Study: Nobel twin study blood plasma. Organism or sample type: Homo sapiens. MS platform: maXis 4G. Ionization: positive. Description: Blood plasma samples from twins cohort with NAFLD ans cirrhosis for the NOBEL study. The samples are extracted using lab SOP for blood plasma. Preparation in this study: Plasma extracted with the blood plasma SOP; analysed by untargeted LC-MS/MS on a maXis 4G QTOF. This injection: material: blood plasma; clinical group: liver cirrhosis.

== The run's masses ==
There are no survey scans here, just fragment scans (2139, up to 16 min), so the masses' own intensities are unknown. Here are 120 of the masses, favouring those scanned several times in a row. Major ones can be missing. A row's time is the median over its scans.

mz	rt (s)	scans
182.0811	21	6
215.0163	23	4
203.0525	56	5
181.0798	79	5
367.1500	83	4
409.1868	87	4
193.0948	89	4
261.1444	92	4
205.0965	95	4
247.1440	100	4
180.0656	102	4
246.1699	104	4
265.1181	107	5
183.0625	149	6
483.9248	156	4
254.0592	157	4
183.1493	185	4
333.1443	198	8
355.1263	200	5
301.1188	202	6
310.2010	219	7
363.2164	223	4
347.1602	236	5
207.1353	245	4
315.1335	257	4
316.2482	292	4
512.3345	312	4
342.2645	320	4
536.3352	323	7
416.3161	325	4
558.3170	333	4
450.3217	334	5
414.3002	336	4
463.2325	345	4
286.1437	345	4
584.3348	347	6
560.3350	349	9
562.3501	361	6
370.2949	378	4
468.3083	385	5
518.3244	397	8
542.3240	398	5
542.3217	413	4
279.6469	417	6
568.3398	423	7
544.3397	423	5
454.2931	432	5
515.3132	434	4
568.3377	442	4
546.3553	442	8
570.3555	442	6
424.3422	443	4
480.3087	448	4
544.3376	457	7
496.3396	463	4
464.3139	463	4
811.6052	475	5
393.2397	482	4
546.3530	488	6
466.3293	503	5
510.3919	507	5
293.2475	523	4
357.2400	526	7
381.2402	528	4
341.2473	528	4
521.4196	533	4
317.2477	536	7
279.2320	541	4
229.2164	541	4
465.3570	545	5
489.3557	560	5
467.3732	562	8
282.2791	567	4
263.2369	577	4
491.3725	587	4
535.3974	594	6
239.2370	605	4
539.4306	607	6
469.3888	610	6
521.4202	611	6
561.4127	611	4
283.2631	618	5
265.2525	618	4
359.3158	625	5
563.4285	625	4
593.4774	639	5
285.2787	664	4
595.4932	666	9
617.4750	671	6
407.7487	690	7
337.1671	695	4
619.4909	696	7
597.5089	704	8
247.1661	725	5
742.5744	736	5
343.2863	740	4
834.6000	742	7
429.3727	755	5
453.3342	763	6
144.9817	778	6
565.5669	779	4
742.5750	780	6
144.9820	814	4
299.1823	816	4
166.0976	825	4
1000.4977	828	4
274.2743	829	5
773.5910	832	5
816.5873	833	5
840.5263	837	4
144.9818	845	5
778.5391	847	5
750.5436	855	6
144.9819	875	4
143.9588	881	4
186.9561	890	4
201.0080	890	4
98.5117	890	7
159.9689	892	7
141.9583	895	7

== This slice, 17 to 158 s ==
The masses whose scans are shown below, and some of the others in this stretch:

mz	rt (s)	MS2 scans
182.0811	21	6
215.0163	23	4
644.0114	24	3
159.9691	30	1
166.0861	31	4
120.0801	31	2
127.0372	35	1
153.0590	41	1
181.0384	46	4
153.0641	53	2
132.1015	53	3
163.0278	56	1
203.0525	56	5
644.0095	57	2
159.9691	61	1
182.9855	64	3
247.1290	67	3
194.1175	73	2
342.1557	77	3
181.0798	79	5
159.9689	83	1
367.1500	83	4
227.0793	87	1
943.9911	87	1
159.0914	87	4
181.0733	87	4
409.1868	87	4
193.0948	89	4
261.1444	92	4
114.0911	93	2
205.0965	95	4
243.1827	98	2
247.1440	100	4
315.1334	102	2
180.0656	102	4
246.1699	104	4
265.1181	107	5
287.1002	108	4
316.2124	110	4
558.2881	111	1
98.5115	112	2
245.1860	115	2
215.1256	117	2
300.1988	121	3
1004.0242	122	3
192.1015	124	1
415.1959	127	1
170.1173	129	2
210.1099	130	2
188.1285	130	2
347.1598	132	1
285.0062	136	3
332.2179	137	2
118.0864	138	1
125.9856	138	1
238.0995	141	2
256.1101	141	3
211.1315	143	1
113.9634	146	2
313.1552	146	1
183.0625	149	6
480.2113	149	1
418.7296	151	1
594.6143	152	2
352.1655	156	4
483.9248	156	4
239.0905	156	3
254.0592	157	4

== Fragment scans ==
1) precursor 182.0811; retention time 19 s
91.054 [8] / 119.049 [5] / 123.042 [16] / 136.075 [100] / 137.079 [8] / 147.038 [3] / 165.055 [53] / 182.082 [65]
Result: [M+H]+ of Tyrosine (C9H11NO3); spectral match. NC(Cc1ccc(O)cc1)C(=O)O.
Peak assignments: 182.082 = C9H12NO3+ (precursor) | 165.055 = C9H9O3+ (NH3 lost) | 136.075 = C8H10NO+ (CH2O2 lost) | 119.049 = C8H7O+ (CH5NO2 lost)

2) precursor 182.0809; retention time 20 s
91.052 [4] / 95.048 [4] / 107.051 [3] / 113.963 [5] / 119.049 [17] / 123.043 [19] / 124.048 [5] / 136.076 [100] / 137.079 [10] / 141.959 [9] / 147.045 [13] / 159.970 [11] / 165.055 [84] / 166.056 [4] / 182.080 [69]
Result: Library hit: Tyrosine; C9H11NO3; [M+H]+; O=C(O)C(N)Cc1ccc(O)cc1. Stereochemistry is not determined.
Peak assignments: 182.080 = C9H12NO3+ (precursor) | 136.076 = C8H10NO+ (CH2O2 lost) | 123.043 = C7H7O2+ (C2H5NO lost) | 119.049 = C8H7O+ (CH5NO2 lost)

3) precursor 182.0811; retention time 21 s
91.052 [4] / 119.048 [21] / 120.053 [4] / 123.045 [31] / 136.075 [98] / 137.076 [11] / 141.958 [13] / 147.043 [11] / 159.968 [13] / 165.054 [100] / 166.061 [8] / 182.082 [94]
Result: Putatively Tyrosine (C9H11NO3, [M+H]+): NC(Cc1ccc(O)cc1)C(=O)O.
Peak assignments: 182.082 = C9H12NO3+ (precursor) | 165.054 = C9H9O3+ (NH3 lost) | 147.043 = C9H7O2+ (H2O + NH3 lost) | 136.075 = C8H10NO+ (CH2O2 lost) | 123.045 = C7H7O2+ (C2H5NO lost) | 119.048 = C8H7O+ (CH5NO2 lost)

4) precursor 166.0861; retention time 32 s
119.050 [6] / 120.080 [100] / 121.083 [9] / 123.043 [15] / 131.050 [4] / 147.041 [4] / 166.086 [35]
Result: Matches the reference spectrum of Phenylalanine. Formula C9H11NO2, ion [M+H]+, structure NC(Cc1ccccc1)C(=O)O. Isomers are not excluded.
Peak assignments: 166.086 = C9H12NO2+ (precursor) | 131.050 = C9H7O+ (H2O + NH3 lost) | 120.080 = C8H10N+ (CH2O2 lost)

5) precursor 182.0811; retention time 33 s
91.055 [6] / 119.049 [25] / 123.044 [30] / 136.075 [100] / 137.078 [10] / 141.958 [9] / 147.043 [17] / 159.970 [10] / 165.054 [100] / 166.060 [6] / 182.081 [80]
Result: [M+H]+ of Tyrosine (C9H11NO3); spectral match. c1cc(O)ccc1CC(N)C(=O)O.
Peak assignments: 182.081 = C9H12NO3+ (precursor) | 165.054 = C9H9O3+ (NH3 lost) | 147.043 = C9H7O2+ (H2O + NH3 lost) | 136.075 = C8H10NO+ (CH2O2 lost) | 123.044 = C7H7O2+ (C2H5NO lost) | 119.049 = C8H7O+ (CH5NO2 lost) | 91.055 = C7H7+ (C2H5NO3 lost)

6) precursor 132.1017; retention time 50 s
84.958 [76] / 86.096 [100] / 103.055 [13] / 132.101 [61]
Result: Likely formula C6H13NO2 ([M+H]+, ion C6H14NO2+).
Candidates for C6H13NO2 [M+H]+, with the chance of each: Isoleucine, CCC(C)C(N)C(=O)O (0.27) | Leucine, CC(C)CC(N)C(=O)O (0.04) | not listed (0.69)
Peak assignments: 132.101 = C6H14NO2+ (precursor) | 86.096 = C5H12N+ (CH2O2 lost)

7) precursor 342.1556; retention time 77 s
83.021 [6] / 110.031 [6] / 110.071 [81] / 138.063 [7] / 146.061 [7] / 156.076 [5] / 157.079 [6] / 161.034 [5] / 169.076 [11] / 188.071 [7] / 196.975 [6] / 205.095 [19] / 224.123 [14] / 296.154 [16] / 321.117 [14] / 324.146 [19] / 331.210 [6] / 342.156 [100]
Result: Ion formula C17H20N5O3+; adduct and structure open.
Peak assignments: 342.156 = C17H20N5O3+ (precursor) | 205.095 = C9H11N5O+• | 188.071 = C11H10NO2+ | 169.076 = C11H9N2+ | 161.034 = C8H5N2O2+ | 156.076 = C6H10N3O2+ | 110.071 = C5H8N3+

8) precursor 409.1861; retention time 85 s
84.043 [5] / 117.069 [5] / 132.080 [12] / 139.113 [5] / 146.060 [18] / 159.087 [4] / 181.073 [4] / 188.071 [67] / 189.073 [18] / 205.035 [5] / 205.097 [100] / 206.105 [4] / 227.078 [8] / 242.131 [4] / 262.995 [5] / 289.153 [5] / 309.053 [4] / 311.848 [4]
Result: Ion formula C22H25N4O4+; adduct and structure open.
Peak assignments: 205.097 = C11H13N2O2+ | 205.035 = C8H5N4O3+ | 159.087 = C5H11N4O2+ | 146.060 = C9H8NO+ | 132.080 = C9H10N+

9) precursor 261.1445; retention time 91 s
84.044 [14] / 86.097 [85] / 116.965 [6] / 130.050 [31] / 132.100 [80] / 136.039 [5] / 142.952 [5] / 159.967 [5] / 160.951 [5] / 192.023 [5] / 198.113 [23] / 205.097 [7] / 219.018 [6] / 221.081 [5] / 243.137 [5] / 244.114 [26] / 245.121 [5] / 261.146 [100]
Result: gamma-Glutamylleucine, C11H20N2O5, [M+H]+, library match (level 2). SMILES CC(C)CC(N=C(O)CCC(N)C(=O)O)C(=O)O Stereochemistry is not determined.
Peak assignments: 261.146 = C11H21N2O5+ (precursor) | 198.113 = C10H16NO3+ (CH5NO2 lost) | 130.050 = C5H8NO3+ | 86.097 = C5H12N+ | 84.044 = C4H6NO+

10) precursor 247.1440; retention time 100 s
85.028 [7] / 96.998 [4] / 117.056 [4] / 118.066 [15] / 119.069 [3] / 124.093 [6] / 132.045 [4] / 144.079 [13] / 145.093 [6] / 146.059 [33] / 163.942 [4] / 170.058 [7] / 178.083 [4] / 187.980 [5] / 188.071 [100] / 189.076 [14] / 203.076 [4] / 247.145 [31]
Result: Ion formula C14H19N2O2+; adduct and structure open.
Peak assignments: 247.145 = C14H19N2O2+ (precursor) | 188.071 = C11H10NO2+ (C3H9N lost) | 146.059 = C9H8NO+ | 118.066 = C8H8N+ | 85.028 = C4H5O2+

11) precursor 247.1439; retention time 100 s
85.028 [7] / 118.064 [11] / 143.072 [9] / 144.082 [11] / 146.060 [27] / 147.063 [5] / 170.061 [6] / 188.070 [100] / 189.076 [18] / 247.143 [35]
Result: Ion formula C14H19N2O2+; adduct and structure open.
Peak assignments: 247.143 = C14H19N2O2+ (precursor) | 188.070 = C11H10NO2+ (C3H9N lost) | 146.060 = C9H8NO+ | 118.064 = C8H8N+ | 85.028 = C4H5O2+

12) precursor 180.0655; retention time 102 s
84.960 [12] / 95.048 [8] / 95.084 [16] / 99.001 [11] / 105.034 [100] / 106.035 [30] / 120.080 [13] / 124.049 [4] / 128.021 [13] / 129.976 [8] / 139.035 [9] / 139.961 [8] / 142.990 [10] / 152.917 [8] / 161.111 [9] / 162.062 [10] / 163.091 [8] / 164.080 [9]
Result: Likely formula C9H9NO3 ([M+H]+, ion C9H10NO3+).
Candidates for C9H9NO3 [M+H]+, with the chance of each: Hippuric acid, O=C(O)CNC(=O)c1ccccc1 (0.33) | not listed (0.67)
Peak assignments: 105.034 = C7H5O+ (C2H5NO2 lost) | 95.048 = C6H7O+ (C3H3NO2 lost)

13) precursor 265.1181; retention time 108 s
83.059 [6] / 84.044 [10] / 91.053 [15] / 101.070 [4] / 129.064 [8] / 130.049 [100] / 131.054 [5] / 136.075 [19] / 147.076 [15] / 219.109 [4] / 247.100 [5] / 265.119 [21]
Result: Level 2: Phenylacetylglutamine | C13H16N2O4 | [M+H]+ | N=C(O)CCC(N=C(O)Cc1ccccc1)C(=O)O Stereochemistry is not determined.
Peak assignments: 265.119 = C13H17N2O4+ (precursor) | 147.076 = C5H11N2O3+ | 136.075 = C8H10NO+ | 130.049 = C5H8NO3+ | 91.053 = C7H7+ benzyl/tropylium | 84.044 = C4H6NO+

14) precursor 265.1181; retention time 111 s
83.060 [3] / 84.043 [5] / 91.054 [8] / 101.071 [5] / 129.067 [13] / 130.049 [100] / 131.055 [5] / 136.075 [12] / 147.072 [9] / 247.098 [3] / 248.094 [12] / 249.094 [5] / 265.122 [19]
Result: [M+H]+, C13H16N2O4, N=C(O)CCC(N=C(O)Cc1ccccc1)C(=O)O, Phenylacetylglutamine [level 2] A positional isomer or stereoisomer could give the same spectrum.
Peak assignments: 136.075 = C8H10NO+ | 130.049 = C5H8NO3+ | 101.071 = C4H9N2O+ | 91.054 = C7H7+ benzyl/tropylium | 83.060 = C4H7N2+

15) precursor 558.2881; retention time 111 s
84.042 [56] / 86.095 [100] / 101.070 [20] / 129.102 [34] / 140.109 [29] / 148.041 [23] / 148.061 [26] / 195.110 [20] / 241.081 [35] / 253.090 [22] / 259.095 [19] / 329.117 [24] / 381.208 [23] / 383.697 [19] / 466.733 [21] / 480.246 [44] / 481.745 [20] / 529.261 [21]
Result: Low-mass fragments fit 129.102 C6H13N2O+, 101.070 C4H9N2O+.

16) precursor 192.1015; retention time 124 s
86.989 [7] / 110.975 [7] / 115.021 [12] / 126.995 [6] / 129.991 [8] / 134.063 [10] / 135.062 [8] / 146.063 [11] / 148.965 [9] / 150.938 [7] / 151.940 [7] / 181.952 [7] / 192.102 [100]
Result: Ion formula probably C11H14NO2+. A better scan would help confirm this.

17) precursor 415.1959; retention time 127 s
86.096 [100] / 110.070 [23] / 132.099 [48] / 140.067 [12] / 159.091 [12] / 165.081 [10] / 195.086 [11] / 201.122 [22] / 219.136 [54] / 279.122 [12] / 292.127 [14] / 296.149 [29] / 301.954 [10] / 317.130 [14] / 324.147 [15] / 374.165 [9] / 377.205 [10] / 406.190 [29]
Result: Low-mass fragments fit 159.091 C10H11N2+, 86.096 C5H12N+. Possible markers: 86.096 (leucine or isoleucine immonium).

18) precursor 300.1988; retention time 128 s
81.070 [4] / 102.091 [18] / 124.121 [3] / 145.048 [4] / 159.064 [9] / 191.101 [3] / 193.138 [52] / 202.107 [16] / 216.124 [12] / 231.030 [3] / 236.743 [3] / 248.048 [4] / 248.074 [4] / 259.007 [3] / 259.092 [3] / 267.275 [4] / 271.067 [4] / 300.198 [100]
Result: Low-mass fragments fit 102.091 C5H12NO+, 81.070 C6H9+.

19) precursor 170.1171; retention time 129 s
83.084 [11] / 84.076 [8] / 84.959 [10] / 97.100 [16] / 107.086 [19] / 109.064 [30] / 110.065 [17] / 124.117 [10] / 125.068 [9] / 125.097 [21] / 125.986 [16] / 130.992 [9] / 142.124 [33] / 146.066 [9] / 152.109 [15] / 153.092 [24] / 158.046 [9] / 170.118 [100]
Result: Ion formula probably C9H16NO2+.

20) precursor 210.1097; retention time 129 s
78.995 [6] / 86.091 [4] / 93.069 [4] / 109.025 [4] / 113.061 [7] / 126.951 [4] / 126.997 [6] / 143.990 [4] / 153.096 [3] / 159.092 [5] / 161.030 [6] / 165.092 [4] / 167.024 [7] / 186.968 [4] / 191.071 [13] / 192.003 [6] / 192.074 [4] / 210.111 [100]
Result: Ion formula probably C9H17NNaO3+. A better scan would help confirm this.

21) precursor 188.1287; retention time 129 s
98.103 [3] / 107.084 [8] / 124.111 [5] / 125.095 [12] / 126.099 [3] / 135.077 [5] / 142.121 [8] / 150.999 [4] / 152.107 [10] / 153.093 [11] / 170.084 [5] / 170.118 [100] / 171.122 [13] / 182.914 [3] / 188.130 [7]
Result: Ion formula probably C9H18NO3+. A better scan would help confirm this.

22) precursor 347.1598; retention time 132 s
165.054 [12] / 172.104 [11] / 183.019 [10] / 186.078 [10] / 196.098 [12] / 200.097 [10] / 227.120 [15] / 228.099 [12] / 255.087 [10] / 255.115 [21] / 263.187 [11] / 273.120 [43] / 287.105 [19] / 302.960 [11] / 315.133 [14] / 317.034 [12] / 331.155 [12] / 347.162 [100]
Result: Mass differences fit CH4O to 315.133.

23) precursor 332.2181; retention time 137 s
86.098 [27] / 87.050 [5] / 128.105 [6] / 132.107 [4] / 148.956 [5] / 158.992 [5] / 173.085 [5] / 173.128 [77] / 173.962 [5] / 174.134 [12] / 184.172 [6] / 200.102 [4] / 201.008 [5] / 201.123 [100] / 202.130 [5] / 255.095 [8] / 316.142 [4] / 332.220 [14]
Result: Likely formula C15H29N3O5 ([M+H]+, ion C15H30N3O5+). A better scan would help confirm this.
Candidates for C15H29N3O5 [M+H]+, with the chance of each: Ser-Leu-Leu, CC(C)CC(NC(=O)C(CC(C)C)NC(=O)C(N)CO)C(=O)O (0.12) | Ser-Ile-Ile, CCC(C)C(NC(=O)C(NC(=O)C(N)CO)C(C)CC)C(=O)O (0.08) | Ser-Leu-Ile, CCC(C)C(NC(=O)C(CC(C)C)NC(=O)C(N)CO)C(=O)O (0.08) | Ser-Ile-Leu, CCC(C)C(NC(=O)C(N)CO)C(=O)NC(CC(C)C)C(=O)O (0.06) | Thr-Val-Leu, CC(C)CC(NC(=O)C(NC(=O)C(N)C(C)O)C(C)C)C(=O)O (0.03) | not listed (0.63)
Peak assignments: 332.220 = C15H30N3O5+ (precursor) | 201.123 = C9H17N2O3+ | 200.102 = C8H14N3O3+ | 173.128 = C8H17N2O2+

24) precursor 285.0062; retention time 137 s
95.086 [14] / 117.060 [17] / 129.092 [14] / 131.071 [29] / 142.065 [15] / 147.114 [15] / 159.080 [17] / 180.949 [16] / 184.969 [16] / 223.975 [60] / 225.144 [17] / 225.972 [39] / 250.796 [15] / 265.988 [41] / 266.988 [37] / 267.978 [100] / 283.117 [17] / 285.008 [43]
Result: Reads as inorganic or metal-containing ion. A better scan would help confirm this.

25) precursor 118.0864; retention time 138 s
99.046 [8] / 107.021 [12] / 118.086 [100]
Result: Ion formula probably C5H12NO2+. A better scan would help confirm this.

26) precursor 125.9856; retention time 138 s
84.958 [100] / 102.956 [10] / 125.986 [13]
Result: Reads as calcium adduct ion (CaC3H4NO2+). A better scan would help confirm this.

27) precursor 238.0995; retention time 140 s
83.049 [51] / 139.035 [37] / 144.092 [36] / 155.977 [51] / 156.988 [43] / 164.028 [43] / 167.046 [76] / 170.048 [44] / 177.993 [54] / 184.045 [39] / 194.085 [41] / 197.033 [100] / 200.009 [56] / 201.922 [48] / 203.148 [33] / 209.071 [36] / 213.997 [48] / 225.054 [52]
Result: Low-mass fragments fit 83.049 C5H7O+.

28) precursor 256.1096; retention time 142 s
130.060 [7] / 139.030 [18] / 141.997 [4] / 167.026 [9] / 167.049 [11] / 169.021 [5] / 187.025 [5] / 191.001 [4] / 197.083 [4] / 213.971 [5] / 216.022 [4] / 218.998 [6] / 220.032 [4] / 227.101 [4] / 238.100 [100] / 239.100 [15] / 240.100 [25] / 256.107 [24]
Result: Ion formula C13H19ClNO2+; adduct and structure open. A better scan would help confirm this.

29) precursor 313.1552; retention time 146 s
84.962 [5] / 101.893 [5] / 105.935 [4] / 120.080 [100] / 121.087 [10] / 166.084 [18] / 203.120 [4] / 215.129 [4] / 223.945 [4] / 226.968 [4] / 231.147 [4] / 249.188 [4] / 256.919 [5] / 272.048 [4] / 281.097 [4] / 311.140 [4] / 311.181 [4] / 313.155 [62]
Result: [M+H]+ of C18H20N2O3; a weak lead is Phe-Phe, NC(Cc1ccccc1)C(=O)NC(Cc1ccccc1)C(=O)O or something close to it.
Peak assignments: 313.155 = C18H21N2O3+ (precursor) | 120.080 = C8H10N+

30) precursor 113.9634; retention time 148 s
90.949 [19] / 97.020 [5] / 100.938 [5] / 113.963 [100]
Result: Reads as inorganic or metal-containing ion. A better scan would help confirm this.

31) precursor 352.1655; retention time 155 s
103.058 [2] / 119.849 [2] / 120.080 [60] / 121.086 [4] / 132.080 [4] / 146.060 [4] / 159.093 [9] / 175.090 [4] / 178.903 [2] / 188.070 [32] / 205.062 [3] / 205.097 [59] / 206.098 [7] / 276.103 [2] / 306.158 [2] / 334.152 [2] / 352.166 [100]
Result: Level 3: C20H21N3O3 | [M+H]+ | H-phe-trp-oh or isomer | C(=O)(O)C(Cc1c[nH]c2ccccc12)NC(=O)C(N)Cc1ccccc1.
Peak assignments: 352.166 = C20H22N3O3+ (precursor) | 306.158 = C19H20N3O+ (CH2O2 lost) | 205.097 = C11H13N2O2+ | 188.070 = C11H10NO2+ | 146.060 = C9H8NO+ | 120.080 = C8H10N+

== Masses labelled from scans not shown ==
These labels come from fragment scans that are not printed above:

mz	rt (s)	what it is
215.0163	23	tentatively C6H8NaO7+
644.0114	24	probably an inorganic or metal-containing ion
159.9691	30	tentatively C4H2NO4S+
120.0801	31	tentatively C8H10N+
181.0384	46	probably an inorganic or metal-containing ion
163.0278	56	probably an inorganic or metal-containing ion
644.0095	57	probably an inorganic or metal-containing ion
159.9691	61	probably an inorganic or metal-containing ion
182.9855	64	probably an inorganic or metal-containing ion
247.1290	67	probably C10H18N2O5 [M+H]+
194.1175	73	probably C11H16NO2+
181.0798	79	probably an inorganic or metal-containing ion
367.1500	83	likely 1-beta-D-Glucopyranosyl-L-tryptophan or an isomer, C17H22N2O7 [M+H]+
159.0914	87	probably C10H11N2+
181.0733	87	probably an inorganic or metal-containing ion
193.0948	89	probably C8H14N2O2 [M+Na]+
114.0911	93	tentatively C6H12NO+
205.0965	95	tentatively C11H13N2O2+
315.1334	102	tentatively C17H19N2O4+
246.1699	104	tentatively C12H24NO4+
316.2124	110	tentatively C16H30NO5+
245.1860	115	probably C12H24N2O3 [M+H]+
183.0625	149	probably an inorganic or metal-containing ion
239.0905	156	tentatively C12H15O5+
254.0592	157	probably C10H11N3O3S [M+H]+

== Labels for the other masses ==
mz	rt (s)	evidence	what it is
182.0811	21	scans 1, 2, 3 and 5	putatively Tyrosine, C9H11NO3 [M+H]+
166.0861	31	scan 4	putatively Phenylalanine, C9H11NO2 [M+H]+
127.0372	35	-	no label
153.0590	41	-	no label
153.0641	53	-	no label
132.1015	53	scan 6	probably C6H13NO2 [M+H]+
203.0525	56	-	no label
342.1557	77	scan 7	C17H20N5O3+
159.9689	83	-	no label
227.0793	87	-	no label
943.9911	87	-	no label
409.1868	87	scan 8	C22H25N4O4+
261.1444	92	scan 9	putatively gamma-Glutamylleucine or an isomer, C11H20N2O5 [M+H]+
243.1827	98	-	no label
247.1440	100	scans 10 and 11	C14H19N2O2+
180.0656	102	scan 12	probably C9H9NO3 [M+H]+
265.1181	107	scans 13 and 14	putatively Phenylacetylglutamine, C13H16N2O4 [M+H]+
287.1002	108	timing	probably [M+Na]+ of the molecule that gives 265.1181 (putatively Phenylacetylglutamine)
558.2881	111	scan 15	no label
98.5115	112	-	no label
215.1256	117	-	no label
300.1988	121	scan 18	no label
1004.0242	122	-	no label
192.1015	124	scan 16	tentatively C11H14NO2+
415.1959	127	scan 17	no label
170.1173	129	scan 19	tentatively C9H16NO2+
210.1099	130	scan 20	tentatively C9H17NNaO3+
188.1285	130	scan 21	tentatively C9H18NO3+
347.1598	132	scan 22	no label
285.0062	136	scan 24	probably an inorganic or metal-containing ion
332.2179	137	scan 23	probably C15H29N3O5 [M+H]+
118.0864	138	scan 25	tentatively C5H12NO2+
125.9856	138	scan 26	probably a calcium adduct ion
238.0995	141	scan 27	no label
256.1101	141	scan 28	probably C13H19ClNO2+
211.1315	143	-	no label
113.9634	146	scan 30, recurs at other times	probably an inorganic or metal-containing ion (perhaps background, or a peak's tail)
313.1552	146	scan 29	tentatively Phe-Phe or an isomer, C18H20N2O3 [M+H]+
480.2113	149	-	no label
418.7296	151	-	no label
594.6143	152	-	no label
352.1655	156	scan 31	tentatively H-phe-trp-oh or an isomer, C20H21N3O3 [M+H]+
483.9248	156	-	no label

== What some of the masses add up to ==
- At 107 s, 2 masses probably come from one molecule, putatively Phenylacetylglutamine (C13H16N2O4): 265.1181 [M+H]+ and 287.1002 [M+Na]+.